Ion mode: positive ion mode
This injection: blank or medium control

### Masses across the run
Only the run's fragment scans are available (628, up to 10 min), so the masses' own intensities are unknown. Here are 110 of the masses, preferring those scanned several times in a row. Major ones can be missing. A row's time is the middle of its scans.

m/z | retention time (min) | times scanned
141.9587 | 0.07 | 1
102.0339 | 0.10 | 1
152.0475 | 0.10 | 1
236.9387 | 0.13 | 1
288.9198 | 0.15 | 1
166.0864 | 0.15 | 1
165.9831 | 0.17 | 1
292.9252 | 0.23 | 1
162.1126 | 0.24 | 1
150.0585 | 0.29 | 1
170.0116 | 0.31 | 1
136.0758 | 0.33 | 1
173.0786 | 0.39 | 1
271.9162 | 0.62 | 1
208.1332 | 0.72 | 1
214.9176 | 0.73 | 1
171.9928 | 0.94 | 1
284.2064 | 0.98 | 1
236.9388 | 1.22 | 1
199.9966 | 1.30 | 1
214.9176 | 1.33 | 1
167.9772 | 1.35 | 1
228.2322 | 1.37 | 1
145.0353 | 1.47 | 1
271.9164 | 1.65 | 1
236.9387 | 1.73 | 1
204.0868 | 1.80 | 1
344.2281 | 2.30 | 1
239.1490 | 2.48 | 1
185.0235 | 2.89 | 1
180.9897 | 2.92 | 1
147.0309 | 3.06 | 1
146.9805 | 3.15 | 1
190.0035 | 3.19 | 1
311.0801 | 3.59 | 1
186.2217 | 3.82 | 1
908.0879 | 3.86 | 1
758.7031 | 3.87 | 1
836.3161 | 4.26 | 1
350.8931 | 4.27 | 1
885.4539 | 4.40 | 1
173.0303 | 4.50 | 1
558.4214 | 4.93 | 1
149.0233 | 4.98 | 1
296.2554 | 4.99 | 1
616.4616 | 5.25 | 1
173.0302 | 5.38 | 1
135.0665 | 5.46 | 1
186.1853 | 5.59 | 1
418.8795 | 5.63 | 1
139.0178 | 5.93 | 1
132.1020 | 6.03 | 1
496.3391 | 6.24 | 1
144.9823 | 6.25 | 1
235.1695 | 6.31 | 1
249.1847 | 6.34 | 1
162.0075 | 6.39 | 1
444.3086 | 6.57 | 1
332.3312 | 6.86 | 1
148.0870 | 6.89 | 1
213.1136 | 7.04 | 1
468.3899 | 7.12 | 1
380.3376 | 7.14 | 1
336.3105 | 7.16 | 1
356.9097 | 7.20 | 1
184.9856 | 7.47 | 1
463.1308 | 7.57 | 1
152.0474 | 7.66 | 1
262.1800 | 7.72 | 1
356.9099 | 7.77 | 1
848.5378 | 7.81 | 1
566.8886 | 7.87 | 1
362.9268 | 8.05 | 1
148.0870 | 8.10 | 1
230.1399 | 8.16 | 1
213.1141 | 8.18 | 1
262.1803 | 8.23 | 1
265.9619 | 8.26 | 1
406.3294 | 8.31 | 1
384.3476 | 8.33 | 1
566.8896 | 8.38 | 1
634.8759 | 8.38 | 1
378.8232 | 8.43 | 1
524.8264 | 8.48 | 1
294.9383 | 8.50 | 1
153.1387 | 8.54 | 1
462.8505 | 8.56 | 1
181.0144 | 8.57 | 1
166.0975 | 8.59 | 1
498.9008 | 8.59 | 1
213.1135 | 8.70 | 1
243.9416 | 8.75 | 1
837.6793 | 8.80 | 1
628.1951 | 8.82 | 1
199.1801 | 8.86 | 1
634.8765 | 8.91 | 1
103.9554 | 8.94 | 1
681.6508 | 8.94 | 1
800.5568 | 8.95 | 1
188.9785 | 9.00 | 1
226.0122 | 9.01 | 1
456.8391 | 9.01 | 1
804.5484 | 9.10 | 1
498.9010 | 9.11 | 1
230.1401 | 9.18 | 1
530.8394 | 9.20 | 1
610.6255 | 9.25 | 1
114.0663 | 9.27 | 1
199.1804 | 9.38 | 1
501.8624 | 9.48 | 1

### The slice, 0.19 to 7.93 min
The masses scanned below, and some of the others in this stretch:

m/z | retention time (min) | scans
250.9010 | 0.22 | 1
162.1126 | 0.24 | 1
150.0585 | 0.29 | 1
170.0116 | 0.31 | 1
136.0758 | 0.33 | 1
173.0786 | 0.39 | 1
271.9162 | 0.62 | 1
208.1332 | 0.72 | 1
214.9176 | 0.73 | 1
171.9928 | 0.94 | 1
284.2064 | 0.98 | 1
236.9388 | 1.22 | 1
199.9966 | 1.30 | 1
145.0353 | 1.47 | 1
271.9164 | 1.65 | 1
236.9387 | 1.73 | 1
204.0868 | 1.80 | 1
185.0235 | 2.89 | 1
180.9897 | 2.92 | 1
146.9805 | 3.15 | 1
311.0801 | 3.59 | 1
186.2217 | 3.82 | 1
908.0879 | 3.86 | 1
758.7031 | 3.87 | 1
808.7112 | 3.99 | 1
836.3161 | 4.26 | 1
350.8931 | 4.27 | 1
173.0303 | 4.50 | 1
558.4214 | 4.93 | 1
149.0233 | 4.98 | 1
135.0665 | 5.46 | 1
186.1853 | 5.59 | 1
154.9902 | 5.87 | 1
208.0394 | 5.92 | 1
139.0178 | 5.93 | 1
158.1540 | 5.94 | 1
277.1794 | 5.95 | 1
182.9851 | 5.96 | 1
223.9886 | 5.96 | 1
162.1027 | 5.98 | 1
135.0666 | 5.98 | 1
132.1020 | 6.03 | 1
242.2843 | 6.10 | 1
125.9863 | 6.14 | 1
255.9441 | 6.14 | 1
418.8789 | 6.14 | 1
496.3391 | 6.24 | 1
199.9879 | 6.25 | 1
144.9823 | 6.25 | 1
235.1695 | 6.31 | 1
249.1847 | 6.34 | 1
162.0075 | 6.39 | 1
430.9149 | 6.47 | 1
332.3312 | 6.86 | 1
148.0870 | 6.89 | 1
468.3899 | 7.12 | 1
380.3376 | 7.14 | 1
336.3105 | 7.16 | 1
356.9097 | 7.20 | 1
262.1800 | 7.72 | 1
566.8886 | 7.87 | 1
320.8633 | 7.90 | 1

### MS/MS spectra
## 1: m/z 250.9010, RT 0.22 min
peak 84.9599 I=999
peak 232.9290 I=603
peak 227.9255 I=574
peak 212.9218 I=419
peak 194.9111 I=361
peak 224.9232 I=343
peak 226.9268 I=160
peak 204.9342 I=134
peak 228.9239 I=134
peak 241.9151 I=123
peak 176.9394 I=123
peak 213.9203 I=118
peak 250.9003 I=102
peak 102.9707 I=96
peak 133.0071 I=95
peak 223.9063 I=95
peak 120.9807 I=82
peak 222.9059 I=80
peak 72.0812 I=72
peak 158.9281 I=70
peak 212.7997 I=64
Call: Reads as inorganic or metal-containing ion. Estimated probability 0.65.

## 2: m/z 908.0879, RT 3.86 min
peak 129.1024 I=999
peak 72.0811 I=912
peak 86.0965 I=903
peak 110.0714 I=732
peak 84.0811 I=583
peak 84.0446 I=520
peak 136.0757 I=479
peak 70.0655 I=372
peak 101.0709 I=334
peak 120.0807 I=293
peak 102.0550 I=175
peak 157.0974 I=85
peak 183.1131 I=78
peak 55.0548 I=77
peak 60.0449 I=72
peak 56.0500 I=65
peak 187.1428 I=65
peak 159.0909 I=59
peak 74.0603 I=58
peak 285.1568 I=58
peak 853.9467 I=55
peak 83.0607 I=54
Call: No formula scored well. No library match.

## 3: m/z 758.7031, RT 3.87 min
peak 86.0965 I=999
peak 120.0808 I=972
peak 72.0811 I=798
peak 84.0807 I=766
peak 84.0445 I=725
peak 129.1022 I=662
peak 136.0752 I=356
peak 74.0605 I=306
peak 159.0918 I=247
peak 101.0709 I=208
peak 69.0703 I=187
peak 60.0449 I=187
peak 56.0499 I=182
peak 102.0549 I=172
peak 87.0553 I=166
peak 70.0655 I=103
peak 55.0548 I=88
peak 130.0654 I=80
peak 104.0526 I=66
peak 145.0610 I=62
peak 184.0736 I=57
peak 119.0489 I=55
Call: No formula scored well. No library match.

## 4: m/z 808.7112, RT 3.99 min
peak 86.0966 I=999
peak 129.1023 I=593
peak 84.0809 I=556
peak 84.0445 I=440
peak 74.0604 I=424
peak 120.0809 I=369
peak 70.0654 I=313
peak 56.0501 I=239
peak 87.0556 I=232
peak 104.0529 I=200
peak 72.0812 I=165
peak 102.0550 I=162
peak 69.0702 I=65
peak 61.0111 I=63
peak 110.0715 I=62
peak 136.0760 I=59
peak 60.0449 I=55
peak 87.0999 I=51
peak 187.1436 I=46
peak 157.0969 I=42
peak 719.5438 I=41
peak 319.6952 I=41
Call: No formula scored well. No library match.

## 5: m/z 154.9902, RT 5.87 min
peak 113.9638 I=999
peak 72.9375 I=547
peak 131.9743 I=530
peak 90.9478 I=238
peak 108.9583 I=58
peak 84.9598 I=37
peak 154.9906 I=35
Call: Reads as inorganic or metal-containing ion. Estimated probability 0.80.

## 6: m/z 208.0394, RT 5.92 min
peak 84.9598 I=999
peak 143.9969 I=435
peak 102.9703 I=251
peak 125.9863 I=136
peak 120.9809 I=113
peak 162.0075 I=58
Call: Likely calcium adduct ion: CaC7H10N3O2+. Estimated probability 0.80.

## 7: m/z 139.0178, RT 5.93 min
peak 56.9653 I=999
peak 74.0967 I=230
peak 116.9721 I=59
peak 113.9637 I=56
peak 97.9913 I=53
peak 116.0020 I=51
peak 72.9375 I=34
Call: Reads as inorganic or metal-containing ion. Estimated probability 0.80.

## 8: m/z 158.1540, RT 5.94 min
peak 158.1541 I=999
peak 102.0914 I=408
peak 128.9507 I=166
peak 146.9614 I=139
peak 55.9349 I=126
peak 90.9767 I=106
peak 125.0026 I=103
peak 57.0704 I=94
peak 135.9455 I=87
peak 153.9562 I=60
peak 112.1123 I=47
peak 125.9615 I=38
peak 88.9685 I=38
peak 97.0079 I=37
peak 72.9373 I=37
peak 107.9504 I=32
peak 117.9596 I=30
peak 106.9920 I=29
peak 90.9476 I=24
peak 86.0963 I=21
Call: Likely formula C9H19NO ([M+H]+, ion C9H20NO+).

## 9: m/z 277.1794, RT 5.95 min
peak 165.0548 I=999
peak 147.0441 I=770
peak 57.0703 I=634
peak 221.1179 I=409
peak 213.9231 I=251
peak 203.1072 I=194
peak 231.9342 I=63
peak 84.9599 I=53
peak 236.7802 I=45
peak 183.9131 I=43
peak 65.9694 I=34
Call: [M+H]+ of C17H24O3; best candidate, uncertain: 3,5-Di-tert-butyl-4-hydroxycinnamic acid, (E)-, CC(C)(C)c1cc(C=CC(=O)O)cc(C(C)(C)C)c1O. Estimated probability 0.53. Likely class: Cinnamic acids and derivatives.
Peak assignments: 221.1179 = C13H17O3+; 203.1072 = C13H15O2+; 165.0548 = C9H9O3+; 147.0441 = C9H7O2+; 57.0703 = C4H9+
Structure candidates for C17H24O3 [M+H]+, most likely first: 3,5-Di-tert-butyl-4-hydroxycinnamic acid, (E)-, CC(C)(C)c1cc(C=CC(=O)O)cc(C(C)(C)C)c1O, p=53%; 6,8-ditert-butyl-2-hydroxy-2,3-dihydrochromen-4-one, CC(C)(C)c1cc2c(c(C(C)(C)C)c1)OC(O)CC2=O, p=4%; none of these, p=43%

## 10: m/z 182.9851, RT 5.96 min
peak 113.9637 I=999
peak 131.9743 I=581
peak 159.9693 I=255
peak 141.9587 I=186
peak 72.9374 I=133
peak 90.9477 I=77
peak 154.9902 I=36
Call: Reads as inorganic or metal-containing ion. Estimated probability 0.80.

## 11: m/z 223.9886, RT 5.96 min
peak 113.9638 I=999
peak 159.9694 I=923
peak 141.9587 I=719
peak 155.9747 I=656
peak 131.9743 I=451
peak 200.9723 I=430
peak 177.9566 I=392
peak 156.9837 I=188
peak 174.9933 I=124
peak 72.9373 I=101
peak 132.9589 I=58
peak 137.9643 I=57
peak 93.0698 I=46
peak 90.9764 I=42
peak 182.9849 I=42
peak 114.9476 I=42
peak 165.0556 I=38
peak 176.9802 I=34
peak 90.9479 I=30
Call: Reads as inorganic or metal-containing ion. Estimated probability 0.80.

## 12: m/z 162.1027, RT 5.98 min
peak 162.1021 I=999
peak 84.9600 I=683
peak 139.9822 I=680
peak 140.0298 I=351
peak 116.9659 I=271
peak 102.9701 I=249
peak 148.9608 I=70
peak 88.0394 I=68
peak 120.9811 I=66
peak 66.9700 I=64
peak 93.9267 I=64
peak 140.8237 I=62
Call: Reads as inorganic or metal-containing ion. A better scan would help confirm this. Estimated probability 0.78.

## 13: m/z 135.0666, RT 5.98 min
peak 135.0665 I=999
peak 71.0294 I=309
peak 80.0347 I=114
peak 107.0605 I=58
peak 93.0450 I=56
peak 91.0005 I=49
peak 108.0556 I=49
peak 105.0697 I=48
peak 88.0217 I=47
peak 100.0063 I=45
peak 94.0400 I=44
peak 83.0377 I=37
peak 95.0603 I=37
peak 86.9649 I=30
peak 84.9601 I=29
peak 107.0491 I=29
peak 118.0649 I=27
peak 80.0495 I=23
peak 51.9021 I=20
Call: Best ion formula, uncertain: C6H7N4+.

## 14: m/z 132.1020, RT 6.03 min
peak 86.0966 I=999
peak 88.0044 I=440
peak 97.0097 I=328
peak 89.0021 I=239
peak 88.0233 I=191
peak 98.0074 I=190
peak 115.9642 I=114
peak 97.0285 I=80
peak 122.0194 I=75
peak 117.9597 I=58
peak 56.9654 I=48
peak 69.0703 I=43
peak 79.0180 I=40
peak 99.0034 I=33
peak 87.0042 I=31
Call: Likely formula C6H13NO2 ([M+H]+, ion C6H14NO2+). Some main peaks are unassigned, so the spectrum may be mixed.

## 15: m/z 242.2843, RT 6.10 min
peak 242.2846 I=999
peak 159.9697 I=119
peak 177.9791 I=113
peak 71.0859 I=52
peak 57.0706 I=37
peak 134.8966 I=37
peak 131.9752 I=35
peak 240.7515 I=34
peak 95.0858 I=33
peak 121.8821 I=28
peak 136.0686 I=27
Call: Ion formula C16H36N+; adduct and structure open.

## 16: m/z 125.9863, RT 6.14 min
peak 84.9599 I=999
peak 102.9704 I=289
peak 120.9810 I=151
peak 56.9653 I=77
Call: Likely calcium adduct ion: CaC3H4NO2+. Estimated probability 0.65.

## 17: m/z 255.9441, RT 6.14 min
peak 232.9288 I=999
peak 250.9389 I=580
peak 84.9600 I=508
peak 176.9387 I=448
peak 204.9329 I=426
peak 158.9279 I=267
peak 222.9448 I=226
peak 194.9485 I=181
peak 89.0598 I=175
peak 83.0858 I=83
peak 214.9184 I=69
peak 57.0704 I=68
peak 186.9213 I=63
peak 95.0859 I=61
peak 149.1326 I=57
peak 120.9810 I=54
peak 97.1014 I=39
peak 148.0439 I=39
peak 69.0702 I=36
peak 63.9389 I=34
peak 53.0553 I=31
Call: Reads as inorganic or metal-containing ion. Estimated probability 0.80.

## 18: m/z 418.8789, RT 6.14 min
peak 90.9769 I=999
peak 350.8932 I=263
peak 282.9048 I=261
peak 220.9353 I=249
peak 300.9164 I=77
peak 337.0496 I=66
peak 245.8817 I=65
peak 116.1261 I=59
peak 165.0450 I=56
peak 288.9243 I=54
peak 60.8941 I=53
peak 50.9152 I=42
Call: Reads as inorganic or metal-containing ion. Estimated probability 0.80.

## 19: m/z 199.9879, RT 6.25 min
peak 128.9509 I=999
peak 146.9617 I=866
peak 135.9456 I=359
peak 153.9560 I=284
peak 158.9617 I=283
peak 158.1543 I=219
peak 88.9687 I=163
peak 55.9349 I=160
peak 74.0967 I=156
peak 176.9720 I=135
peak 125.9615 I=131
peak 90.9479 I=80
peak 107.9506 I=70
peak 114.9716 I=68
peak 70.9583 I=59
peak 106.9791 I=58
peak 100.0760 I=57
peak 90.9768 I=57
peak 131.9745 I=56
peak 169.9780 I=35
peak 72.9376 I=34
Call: Reads as inorganic or metal-containing ion. Estimated probability 0.80.

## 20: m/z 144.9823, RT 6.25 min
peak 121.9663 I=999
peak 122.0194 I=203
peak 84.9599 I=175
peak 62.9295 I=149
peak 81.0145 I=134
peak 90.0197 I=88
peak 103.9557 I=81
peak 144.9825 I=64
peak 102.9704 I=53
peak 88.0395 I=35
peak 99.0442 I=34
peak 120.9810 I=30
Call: Reads as inorganic or metal-containing ion. Estimated probability 0.80.

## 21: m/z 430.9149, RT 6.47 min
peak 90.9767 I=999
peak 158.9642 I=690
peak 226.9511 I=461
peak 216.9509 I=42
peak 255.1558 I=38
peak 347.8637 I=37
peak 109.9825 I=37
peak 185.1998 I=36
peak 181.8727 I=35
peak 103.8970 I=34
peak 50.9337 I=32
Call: Reads as salt cluster ion. Estimated probability 0.84.

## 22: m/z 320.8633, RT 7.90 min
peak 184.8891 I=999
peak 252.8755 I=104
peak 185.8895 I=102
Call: Reads as inorganic or metal-containing ion. Estimated probability 0.80.

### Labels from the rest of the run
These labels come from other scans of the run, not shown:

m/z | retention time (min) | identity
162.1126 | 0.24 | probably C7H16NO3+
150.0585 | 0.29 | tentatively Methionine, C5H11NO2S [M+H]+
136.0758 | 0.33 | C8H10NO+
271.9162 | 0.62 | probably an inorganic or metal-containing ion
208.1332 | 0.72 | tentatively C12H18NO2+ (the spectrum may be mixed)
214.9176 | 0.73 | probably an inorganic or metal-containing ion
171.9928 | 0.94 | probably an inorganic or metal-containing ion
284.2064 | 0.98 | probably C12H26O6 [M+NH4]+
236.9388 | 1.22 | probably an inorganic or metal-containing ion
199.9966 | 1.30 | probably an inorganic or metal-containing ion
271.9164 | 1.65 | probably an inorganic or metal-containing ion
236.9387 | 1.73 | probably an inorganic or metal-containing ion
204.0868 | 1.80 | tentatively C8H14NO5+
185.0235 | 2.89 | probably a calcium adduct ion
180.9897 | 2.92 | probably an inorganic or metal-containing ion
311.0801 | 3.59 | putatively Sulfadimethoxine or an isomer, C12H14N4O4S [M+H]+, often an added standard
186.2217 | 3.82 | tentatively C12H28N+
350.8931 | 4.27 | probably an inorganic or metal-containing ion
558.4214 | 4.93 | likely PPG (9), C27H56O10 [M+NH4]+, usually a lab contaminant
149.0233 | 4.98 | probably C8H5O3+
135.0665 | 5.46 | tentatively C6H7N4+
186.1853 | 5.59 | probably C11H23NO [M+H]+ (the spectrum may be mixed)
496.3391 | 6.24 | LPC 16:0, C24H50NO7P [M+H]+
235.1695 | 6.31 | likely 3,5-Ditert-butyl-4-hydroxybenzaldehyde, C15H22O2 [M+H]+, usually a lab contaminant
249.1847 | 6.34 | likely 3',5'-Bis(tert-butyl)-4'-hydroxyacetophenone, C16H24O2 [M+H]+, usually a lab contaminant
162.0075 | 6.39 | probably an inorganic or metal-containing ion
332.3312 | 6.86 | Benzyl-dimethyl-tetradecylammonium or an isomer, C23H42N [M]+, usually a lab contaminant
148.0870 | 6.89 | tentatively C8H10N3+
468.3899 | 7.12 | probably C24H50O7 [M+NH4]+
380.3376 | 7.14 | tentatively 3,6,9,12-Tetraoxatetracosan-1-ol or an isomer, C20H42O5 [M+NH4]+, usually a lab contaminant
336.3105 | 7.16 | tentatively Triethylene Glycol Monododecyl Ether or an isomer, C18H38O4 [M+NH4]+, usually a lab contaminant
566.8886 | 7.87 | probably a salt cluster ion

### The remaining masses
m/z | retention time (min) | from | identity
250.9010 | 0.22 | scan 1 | probably an inorganic or metal-containing ion
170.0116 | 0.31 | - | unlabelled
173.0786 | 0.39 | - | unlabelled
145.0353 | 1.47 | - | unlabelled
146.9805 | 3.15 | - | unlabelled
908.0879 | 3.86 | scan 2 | unlabelled
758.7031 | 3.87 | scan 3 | unlabelled
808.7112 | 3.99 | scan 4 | unlabelled
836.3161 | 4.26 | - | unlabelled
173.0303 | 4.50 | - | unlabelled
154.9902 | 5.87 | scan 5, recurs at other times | probably an inorganic or metal-containing ion (perhaps background, or a peak's tail)
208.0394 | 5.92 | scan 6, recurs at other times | probably a calcium adduct ion (perhaps background, or a peak's tail)
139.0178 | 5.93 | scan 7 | probably an inorganic or metal-containing ion
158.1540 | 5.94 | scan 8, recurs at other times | probably C9H19NO [M+H]+ (perhaps background, or a peak's tail)
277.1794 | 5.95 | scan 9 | tentatively 3,5-Di-tert-butyl-4-hydroxycinnamic acid, (E)-, C17H24O3 [M+H]+, usually a lab contaminant
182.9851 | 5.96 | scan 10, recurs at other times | probably an inorganic or metal-containing ion (perhaps background, or a peak's tail)
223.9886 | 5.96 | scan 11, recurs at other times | probably an inorganic or metal-containing ion (perhaps background, or a peak's tail)
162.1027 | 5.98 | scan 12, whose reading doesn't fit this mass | unlabelled
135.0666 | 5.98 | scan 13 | tentatively C6H7N4+
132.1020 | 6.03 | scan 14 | probably C6H13NO2 [M+H]+ (the spectrum may be mixed)
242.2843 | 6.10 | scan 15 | probably C16H36N+
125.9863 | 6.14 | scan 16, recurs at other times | probably a calcium adduct ion (perhaps background, or a peak's tail)
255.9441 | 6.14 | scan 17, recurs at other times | probably an inorganic or metal-containing ion (perhaps background, or a peak's tail)
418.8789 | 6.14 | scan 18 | probably an inorganic or metal-containing ion
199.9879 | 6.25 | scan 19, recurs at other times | probably an inorganic or metal-containing ion (perhaps background, or a peak's tail)
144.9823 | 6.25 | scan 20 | probably an inorganic or metal-containing ion
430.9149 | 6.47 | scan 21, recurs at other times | probably a salt cluster ion (perhaps background, or a peak's tail)
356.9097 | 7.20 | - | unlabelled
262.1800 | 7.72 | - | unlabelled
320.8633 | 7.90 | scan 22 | probably an inorganic or metal-containing ion